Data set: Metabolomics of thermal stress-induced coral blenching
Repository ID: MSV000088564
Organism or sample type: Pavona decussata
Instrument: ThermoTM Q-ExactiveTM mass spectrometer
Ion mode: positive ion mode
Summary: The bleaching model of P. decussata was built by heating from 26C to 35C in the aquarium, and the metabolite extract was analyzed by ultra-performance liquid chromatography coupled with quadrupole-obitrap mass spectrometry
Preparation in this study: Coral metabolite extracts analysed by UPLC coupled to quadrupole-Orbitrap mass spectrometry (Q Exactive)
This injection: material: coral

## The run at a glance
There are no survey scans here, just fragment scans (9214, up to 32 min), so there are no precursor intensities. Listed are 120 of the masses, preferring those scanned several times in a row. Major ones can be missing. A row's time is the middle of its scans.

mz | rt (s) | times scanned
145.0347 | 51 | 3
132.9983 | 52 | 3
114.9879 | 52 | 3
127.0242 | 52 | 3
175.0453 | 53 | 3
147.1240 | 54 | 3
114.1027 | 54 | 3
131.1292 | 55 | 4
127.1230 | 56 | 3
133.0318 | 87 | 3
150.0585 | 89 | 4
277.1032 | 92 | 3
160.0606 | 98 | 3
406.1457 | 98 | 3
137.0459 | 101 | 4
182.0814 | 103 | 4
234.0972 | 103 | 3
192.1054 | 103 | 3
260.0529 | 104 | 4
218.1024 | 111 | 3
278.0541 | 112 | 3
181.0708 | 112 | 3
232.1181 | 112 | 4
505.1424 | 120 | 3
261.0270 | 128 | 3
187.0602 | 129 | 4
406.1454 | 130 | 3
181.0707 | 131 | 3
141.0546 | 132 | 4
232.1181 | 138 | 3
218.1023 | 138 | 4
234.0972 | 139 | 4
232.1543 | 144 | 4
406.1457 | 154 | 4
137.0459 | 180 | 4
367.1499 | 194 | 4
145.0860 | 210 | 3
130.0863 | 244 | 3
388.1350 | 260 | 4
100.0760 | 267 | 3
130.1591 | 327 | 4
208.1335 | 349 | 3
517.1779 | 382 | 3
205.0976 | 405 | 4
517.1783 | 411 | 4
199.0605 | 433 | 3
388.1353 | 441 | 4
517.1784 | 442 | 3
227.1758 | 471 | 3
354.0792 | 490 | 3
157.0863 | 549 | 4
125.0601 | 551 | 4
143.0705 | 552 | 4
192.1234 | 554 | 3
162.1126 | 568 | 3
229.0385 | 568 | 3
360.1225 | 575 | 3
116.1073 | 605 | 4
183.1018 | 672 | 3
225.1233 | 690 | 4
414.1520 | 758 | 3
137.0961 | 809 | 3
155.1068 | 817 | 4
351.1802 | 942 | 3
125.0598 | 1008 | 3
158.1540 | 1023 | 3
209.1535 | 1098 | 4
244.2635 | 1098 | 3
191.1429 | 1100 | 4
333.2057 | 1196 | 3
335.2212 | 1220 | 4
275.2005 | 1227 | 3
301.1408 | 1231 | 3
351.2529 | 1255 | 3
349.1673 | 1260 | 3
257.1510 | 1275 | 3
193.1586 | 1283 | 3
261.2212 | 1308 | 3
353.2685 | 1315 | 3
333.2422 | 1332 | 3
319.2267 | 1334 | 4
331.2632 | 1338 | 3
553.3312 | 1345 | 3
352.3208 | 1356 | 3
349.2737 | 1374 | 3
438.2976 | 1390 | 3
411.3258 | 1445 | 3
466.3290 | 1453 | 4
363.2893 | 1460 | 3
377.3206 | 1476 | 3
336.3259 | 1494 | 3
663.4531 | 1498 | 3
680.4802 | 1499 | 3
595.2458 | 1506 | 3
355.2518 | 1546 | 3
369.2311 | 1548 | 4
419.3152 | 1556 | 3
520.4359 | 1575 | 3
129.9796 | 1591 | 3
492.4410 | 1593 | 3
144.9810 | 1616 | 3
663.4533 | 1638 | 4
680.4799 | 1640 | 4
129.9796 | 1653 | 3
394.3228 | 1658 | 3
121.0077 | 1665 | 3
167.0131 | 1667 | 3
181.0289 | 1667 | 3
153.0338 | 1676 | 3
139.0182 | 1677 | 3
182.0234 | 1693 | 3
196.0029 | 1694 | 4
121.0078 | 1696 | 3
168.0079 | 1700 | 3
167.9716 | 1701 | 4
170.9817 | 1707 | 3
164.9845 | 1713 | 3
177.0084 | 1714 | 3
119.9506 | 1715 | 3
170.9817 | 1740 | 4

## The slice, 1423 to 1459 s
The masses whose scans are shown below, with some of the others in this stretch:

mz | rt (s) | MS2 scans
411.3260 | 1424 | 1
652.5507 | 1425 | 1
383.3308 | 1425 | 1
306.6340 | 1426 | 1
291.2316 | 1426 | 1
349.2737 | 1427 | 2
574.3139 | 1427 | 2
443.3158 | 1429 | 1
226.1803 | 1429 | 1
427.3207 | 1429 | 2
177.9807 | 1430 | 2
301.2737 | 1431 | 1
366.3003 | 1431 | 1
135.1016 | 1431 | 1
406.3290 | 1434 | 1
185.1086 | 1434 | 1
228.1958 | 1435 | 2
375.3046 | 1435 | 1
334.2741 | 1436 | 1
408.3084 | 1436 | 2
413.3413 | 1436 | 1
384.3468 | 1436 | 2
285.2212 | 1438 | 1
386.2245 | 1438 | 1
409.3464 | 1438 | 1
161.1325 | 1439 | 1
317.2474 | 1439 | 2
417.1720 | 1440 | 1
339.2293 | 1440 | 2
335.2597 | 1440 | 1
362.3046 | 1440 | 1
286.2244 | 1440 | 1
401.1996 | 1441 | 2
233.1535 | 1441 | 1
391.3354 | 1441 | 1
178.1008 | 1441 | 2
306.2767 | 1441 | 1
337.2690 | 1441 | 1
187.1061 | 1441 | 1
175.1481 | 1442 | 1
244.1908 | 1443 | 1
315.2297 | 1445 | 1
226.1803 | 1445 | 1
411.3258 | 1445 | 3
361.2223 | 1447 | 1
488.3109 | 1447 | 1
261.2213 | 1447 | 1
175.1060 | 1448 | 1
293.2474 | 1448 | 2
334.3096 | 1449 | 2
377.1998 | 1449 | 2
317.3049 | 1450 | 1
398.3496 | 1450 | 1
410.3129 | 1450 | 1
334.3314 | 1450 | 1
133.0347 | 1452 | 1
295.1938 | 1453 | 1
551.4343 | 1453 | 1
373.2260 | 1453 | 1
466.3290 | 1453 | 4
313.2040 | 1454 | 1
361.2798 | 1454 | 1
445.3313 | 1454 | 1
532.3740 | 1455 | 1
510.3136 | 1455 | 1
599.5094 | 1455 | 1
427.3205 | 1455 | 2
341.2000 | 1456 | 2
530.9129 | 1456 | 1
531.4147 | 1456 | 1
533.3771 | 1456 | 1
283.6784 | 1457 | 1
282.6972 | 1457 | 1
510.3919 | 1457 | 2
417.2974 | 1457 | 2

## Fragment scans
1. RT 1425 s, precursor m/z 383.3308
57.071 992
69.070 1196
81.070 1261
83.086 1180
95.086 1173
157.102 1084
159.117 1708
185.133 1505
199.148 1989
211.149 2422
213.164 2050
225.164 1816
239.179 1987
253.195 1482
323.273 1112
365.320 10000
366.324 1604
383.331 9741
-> The ion is C27H43O+. Likely class: Steroids and steroid derivatives.
Peaks:
- 57.071 C4H9+
- 69.070 C5H9+
- 81.070 C6H9+
- 83.086 C6H11+
- 95.086 C7H11+
- 157.102 C12H13+
- 159.117 C12H15+
- 185.133 C14H17+
- 199.148 C15H19+
- 211.149 C16H19+
- 213.164 C16H21+
- 225.164 C17H21+
- 239.179 C18H23+
- 253.195 C19H25+
- 323.273 C24H35+
- 365.320 C27H41+
- 383.331 precursor

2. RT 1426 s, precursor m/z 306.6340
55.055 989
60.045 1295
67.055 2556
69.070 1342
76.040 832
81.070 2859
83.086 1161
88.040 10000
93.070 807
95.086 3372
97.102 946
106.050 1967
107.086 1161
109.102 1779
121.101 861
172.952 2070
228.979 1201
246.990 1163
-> Low-mass fragments fit 106.050 C3H8NO3+, 97.102 C7H13+, 95.086 C7H11+, 93.070 C7H9+, 88.040 C3H6NO2+, 83.086 C6H11+, 81.070 C6H9+, 76.040 C2H6NO2+, 69.070 C5H9+, 67.055 C5H7+, 60.045 C2H6NO+, 55.055 C4H7+. No formula scored well. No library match.

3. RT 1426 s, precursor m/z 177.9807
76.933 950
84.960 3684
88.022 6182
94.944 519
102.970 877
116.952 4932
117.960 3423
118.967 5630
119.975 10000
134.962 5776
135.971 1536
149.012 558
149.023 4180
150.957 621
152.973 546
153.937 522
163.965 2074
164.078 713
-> Reads as inorganic or metal-containing ion.

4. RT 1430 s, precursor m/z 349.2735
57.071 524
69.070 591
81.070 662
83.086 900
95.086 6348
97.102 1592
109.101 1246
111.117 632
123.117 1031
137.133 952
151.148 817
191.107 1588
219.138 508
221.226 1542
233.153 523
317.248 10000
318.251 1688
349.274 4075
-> Likely formula C22H36O3 ([M+H]+, ion C22H37O3+).
Peaks:
- 57.071 C4H9+
- 69.070 C5H9+
- 81.070 C6H9+
- 83.086 C6H11+
- 95.086 C7H11+
- 97.102 C7H13+
- 109.101 C8H13+
- 111.117 C8H15+
- 123.117 C9H15+
- 137.133 C10H17+
- 151.148 C11H19+
- 191.107 C12H15O2+
- 219.138 C14H19O2+
- 221.226 C16H29+
- 317.248 C21H33O2+
- 349.274 precursor
Candidates for C22H36O3 [M+H]+, with the chance of each:
- 0.14 COC12CCC3(C)C(CCC3C(C)CCC(C)C(C)C)C1=CC(=O)O2 (in silico)
- 0.86 other

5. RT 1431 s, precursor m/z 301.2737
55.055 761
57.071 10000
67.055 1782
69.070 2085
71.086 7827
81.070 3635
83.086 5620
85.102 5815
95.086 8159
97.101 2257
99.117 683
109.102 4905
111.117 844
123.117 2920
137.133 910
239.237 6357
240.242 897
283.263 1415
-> Likely formula C18H36O3 ([M+H]+, ion C18H37O3+).
Peaks:
- 55.055 C4H7+
- 57.071 C4H9+
- 67.055 C5H7+
- 69.070 C5H9+
- 71.086 C5H11+
- 81.070 C6H9+
- 83.086 C6H11+
- 85.102 C6H13+
- 95.086 C7H11+
- 97.101 C7H13+
- 99.117 C7H15+
- 109.102 C8H13+
- 111.117 C8H15+
- 123.117 C9H15+
- 137.133 C10H17+
- 239.237 C16H31O+
- 283.263 C18H35O2+
Candidates for C18H36O3 [M+H]+, with the chance of each:
- 0.50 2-Hydroxyethyl palmitate, CCCCCCCCCCCCCCCC(=O)OCCO
- 0.04 2-hydroxypropyl pentadecanoate, CCCCCCCCCCCCCCC(=O)OCC(C)O
- 0.46 other

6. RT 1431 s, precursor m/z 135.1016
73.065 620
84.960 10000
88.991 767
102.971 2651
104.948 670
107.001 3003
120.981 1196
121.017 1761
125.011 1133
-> Likely formula C6H14O3 ([M+H]+, ion C6H15O3+). Some main peaks are unassigned, so the spectrum may be mixed.

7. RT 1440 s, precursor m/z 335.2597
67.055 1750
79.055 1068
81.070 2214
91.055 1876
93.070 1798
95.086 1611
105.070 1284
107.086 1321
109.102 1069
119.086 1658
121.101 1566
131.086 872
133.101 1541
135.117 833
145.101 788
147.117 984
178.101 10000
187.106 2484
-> Ion formula probably C21H35O3+. The call may need more than this one scan.
Peaks:
- 67.055 C5H7+
- 79.055 C6H7+
- 81.070 C6H9+
- 91.055 C7H7+
- 93.070 C7H9+
- 95.086 C7H11+
- 105.070 C8H9+
- 107.086 C8H11+
- 109.102 C8H13+
- 119.086 C9H11+
- 121.101 C9H13+
- 131.086 C10H11+
- 133.101 C10H13+
- 135.117 C10H15+
- 145.101 C11H13+
- 147.117 C11H15+

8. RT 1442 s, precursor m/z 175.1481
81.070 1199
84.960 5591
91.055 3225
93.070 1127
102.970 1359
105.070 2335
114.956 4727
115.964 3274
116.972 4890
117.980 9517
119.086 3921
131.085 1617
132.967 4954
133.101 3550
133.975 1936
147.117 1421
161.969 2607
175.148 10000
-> Ion formula probably C13H19+. Some main peaks are unassigned, so the spectrum may be mixed.

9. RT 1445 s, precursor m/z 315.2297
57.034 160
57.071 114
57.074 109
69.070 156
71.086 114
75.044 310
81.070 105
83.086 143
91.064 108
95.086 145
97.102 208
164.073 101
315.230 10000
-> A weak lead: FA 18:3 methyl ester, C19H32O2, [M+Na]+. This ion alone may not settle the call.
Peaks:
- 57.034 C3H5O+
- 57.071 C4H9+
- 69.070 C5H9+
- 71.086 C5H11+
- 75.044 C3H7O2+
- 81.070 C6H9+
- 83.086 C6H11+
- 95.086 C7H11+
- 97.102 C7H13+
- 315.230 precursor

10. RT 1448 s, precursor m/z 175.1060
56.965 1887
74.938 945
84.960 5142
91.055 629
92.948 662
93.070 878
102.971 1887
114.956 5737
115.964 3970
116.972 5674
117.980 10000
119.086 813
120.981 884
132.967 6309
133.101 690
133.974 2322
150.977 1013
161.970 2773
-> No formula scored well. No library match.

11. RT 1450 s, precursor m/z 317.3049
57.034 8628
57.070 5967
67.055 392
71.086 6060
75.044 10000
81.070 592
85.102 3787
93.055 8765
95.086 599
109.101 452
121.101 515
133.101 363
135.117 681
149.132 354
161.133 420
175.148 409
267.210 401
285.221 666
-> [M+H]+ of C19H40O3. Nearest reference: MG O-16:0; the fit is partial. Class: ether monoacylglycerol.
Peaks:
- 57.034 C3H5O+
- 57.070 C4H9+
- 71.086 C5H11+
- 75.044 C3H7O2+
- 85.102 C6H13+
- 93.055 C3H9O3+

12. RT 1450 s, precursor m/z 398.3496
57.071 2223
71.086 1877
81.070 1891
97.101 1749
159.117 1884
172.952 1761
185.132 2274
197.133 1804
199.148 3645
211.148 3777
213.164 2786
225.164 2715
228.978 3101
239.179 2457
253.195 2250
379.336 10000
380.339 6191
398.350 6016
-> The ion is C28H45O+. Likely class: Steroids and steroid derivatives. What was isolated is the M+1 isotope of that ion.

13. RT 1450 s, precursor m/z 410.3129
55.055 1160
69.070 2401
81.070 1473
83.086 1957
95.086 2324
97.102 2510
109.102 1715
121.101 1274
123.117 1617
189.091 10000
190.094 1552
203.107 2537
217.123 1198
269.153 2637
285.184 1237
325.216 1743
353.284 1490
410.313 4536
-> Ion formula probably C28H41O2+. What was isolated is the M+1 isotope of that ion.

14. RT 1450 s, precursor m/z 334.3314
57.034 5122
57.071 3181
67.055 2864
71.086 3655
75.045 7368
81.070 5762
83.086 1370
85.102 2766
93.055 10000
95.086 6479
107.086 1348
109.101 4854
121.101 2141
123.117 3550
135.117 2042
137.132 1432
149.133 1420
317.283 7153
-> Comes out with scan 11, and the two masses fit one molecule, C19H40O3, as [M+H]+ there and [M+NH4]+ here. A weak lead: MG O-16:0, C19H40O3, [M+NH4]+.
Peaks:
- 57.034 C3H5O+
- 57.071 C4H9+
- 67.055 C5H7+
- 71.086 C5H11+
- 75.045 C3H7O2+
- 81.070 C6H9+
- 83.086 C6H11+
- 85.102 C6H13+
- 93.055 C3H9O3+
- 95.086 C7H11+
- 107.086 C8H11+
- 109.101 C8H13+
- 121.101 C9H13+
- 123.117 C9H15+
- 135.117 C10H15+
- 137.132 C10H17+
- 149.133 C11H17+

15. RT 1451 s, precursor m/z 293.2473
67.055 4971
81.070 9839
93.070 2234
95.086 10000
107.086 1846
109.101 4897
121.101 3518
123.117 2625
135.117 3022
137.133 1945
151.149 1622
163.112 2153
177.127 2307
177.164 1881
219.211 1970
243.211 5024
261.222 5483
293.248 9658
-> Comes out with scan 9, and the two masses fit one molecule, C19H32O2, as [M+Na]+ there and [M+H]+ here. A weak lead: FA 18:3 methyl ester, C19H32O2, [M+H]+.
Peaks:
- 67.055 C5H7+
- 81.070 C6H9+
- 93.070 C7H9+
- 95.086 C7H11+
- 107.086 C8H11+
- 109.101 C8H13+
- 121.101 C9H13+
- 123.117 C9H15+
- 135.117 C10H15+
- 137.133 C10H17+
- 151.149 C11H19+
- 163.112 C11H15O+
- 177.127 C12H17O+
- 177.164 C13H21+
- 219.211 C16H27+
- 243.211 C18H27+
- 261.222 C18H29O+
- 293.248 precursor

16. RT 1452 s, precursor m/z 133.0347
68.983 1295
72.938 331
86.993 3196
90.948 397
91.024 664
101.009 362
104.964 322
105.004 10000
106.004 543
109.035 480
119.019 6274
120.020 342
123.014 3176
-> Probably not a sample metabolite as such: magnesium adduct ion, MgC3H9O4+.

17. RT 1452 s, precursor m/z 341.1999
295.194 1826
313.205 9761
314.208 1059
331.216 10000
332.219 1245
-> Precursor loses CO to 313.205, CH2O2 to 295.194. No formula scored well. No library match.

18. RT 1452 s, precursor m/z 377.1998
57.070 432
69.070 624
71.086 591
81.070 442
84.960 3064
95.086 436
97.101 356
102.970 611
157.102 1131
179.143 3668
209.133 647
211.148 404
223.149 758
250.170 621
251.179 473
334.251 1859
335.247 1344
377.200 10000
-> Low-mass fragments fit 157.102 C12H13+, 97.101 C7H13+, 95.086 C7H11+, 81.070 C6H9+, 71.086 C5H11+, 69.070 C5H9+, 57.070 C4H9+. No formula scored well. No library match.

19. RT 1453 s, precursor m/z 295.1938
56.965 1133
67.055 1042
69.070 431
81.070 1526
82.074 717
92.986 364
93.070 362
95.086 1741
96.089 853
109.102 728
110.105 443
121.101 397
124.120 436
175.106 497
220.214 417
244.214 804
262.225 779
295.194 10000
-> Low-mass fragments fit 121.101 C9H13+, 109.102 C8H13+, 95.086 C7H11+, 93.070 C7H9+, 81.070 C6H9+, 69.070 C5H9+, 67.055 C5H7+. No formula scored well. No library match.

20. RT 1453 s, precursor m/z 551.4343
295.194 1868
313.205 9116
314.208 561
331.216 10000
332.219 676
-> Candidate ion formulas, none certain: C32H60N2O3P+ 0.77. The first would be C32H59N2O3P as [M+H]+. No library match.

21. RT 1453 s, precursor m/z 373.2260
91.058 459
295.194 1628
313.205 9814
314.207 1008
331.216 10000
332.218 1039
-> Precursor loses C2H2O to 331.216, C2H4O2 to 313.205. No formula scored well. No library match.

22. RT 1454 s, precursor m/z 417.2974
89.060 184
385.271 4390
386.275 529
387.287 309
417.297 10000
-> Likely formula C24H42O4 ([M+Na]+, ion C24H42NaO4+).
Peaks:
- 385.271 C23H38NaO3+
- 387.287 C23H40NaO3+
- 417.297 precursor

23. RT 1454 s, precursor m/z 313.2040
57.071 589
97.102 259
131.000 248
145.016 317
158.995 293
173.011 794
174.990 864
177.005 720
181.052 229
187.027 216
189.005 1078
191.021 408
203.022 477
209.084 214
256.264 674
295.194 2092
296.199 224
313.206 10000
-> Precursor loses H2O to 295.194. Low-mass fragments fit 97.102 C7H13+. No formula scored well. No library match.

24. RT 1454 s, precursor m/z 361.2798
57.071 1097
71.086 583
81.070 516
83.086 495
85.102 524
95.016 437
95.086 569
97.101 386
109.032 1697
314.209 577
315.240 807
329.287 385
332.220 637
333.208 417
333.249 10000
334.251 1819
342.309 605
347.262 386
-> Precursor loses C2H4 to 333.249. Low-mass fragments fit 95.086 C7H11+, 85.102 C6H13+, 81.070 C6H9+, 71.086 C5H11+, 57.071 C4H9+. No formula scored well. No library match.

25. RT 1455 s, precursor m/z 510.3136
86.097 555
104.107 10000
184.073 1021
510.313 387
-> Low-mass fragments fit 104.107 C5H14NO+, 86.097 C5H12N+. Commonly read as 104.107 (choline), though other structures fit. No formula scored well. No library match.

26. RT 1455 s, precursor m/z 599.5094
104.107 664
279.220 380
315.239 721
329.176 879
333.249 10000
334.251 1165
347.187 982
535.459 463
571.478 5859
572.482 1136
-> Precursor loses C2H4 to 571.478. Low-mass fragments fit 104.107 C5H14NO+. No formula scored well. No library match.

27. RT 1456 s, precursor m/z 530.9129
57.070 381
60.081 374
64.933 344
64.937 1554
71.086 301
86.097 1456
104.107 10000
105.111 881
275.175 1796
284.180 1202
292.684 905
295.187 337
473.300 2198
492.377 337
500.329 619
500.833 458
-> Low-mass fragments fit 104.107 C5H14NO+, 86.097 C5H12N+. Commonly read as 104.107 (choline), though other structures fit. No formula scored well. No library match.

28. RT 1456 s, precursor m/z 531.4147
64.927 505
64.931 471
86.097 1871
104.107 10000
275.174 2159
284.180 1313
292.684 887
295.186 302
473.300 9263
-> Low-mass fragments fit 104.107 C5H14NO+, 86.097 C5H12N+. Commonly read as 104.107 (choline), though other structures fit. No formula scored well. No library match.

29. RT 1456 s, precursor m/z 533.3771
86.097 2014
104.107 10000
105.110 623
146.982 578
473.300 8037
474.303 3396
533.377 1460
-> Probably LPC O-18:0, C26H56NO6P, as [M+Na]+. What was isolated is the M+1 isotope of that ion.

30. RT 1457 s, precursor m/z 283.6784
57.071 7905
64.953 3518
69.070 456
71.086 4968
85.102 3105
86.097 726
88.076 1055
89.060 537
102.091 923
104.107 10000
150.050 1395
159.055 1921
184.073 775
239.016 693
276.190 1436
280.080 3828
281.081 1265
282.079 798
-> Low-mass fragments fit 71.086 C5H11+, 57.071 C4H9+. No formula scored well. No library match.

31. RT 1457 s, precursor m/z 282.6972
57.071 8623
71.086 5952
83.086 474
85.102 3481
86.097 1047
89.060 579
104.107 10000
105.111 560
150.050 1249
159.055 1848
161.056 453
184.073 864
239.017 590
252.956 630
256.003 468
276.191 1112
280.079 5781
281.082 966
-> Low-mass fragments fit 71.086 C5H11+, 57.071 C4H9+. No formula scored well. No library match.

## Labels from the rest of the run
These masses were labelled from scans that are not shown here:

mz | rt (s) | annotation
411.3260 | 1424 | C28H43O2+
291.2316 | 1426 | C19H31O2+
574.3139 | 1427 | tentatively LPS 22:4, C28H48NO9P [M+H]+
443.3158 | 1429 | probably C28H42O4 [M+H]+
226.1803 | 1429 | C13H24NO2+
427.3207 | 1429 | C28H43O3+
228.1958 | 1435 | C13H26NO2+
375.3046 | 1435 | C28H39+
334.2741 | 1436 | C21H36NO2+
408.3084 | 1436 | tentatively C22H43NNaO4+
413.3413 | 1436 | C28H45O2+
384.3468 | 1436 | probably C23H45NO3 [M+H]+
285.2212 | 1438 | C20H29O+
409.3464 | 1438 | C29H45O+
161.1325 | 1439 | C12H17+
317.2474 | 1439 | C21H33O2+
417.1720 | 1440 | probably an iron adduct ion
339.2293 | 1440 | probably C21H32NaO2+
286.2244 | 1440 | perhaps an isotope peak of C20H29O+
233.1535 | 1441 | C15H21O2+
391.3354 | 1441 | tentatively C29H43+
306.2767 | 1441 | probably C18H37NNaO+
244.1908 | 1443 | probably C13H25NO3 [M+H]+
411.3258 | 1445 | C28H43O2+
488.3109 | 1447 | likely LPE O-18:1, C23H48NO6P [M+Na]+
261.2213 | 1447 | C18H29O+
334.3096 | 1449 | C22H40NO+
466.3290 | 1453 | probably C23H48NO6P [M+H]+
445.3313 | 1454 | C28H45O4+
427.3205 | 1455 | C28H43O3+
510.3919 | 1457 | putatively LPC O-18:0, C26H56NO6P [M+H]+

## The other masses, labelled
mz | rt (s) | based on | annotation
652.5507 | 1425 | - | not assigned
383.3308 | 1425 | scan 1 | C27H43O+
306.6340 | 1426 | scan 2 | not assigned
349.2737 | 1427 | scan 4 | probably C22H36O3 [M+H]+
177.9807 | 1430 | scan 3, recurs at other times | probably an inorganic or metal-containing ion (perhaps background, or a peak's tail)
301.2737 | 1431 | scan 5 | probably C18H36O3 [M+H]+
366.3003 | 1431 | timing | probably [M+NH4]+ of the molecule that gives 349.2737 (C22H36O3)
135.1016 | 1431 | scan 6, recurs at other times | probably C6H14O3 [M+H]+ (the spectrum may be mixed) (perhaps background, or a peak's tail)
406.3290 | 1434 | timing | probably [M+Na]+ of the molecule that gives 384.3468 (C23H45NO3)
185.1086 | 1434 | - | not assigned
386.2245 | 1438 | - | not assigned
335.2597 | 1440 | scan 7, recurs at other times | tentatively C21H35O3+ (perhaps background, or a peak's tail)
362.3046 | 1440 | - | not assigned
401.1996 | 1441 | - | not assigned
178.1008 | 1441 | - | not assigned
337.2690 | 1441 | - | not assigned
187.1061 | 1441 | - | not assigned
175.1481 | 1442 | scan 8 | tentatively C13H19+ (the spectrum may be mixed)
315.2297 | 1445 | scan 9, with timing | probably [M+Na]+ of the molecule that gives 293.2474 (tentatively FA 18:3 methyl ester)
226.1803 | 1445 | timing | probably [M+H-H2O]+ of the molecule that gives 244.1908 (C13H25NO3)
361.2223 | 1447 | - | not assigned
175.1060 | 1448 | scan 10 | not assigned
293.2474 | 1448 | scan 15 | tentatively FA 18:3 methyl ester, C19H32O2 [M+H]+
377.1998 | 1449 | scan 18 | not assigned
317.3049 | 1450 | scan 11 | tentatively MG O-16:0 or an isomer, C19H40O3 [M+H]+
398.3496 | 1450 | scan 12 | perhaps an isotope peak of C28H45O+
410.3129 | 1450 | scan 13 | perhaps an isotope peak of C28H41O2+
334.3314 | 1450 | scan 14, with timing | probably [M+NH4]+ of the molecule that gives 317.3049 (tentatively MG O-16:0 or an isomer)
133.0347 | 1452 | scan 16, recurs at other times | probably a magnesium adduct ion (perhaps background, or a peak's tail)
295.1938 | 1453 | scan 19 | not assigned
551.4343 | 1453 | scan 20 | not assigned
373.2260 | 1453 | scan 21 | not assigned
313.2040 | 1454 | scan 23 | not assigned
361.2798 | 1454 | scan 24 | not assigned
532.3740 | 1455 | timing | probably [M+Na]+ of the molecule that gives 510.3919 (putatively LPC O-18:0)
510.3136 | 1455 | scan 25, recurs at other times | not assigned (perhaps background, or a peak's tail)
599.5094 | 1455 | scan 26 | not assigned
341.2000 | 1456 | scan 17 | not assigned
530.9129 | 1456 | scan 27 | not assigned
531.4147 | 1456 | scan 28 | not assigned
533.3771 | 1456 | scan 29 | perhaps an isotope peak of C26H56NNaO6P+
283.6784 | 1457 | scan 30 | not assigned
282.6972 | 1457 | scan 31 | not assigned
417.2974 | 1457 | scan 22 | probably C24H42O4 [M+Na]+

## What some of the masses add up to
- At 1427 s, 2 masses probably come from one molecule, C22H36O3: 349.2737 [M+H]+ and 366.3003 [M+NH4]+.
- At 1436 s, 2 masses probably come from one molecule, C23H45NO3: 384.3468 [M+H]+ and 406.3290 [M+Na]+.
- At 1443 s, 2 masses probably come from one molecule, C13H25NO3: 244.1908 [M+H]+ and 226.1803 [M+H-H2O]+.
- At 1448 s, 2 masses probably come from one molecule, tentatively FA 18:3 methyl ester (C19H32O2): 293.2474 [M+H]+ and 315.2297 [M+Na]+.
- At 1450 s, 2 masses probably come from one molecule, tentatively MG O-16:0 or an isomer (C19H40O3): 317.3049 [M+H]+ and 334.3314 [M+NH4]+.
- At 1457 s, 2 masses probably come from one molecule, putatively LPC O-18:0 (C26H56NO6P): 510.3919 [M+H]+ and 532.3740 [M+Na]+.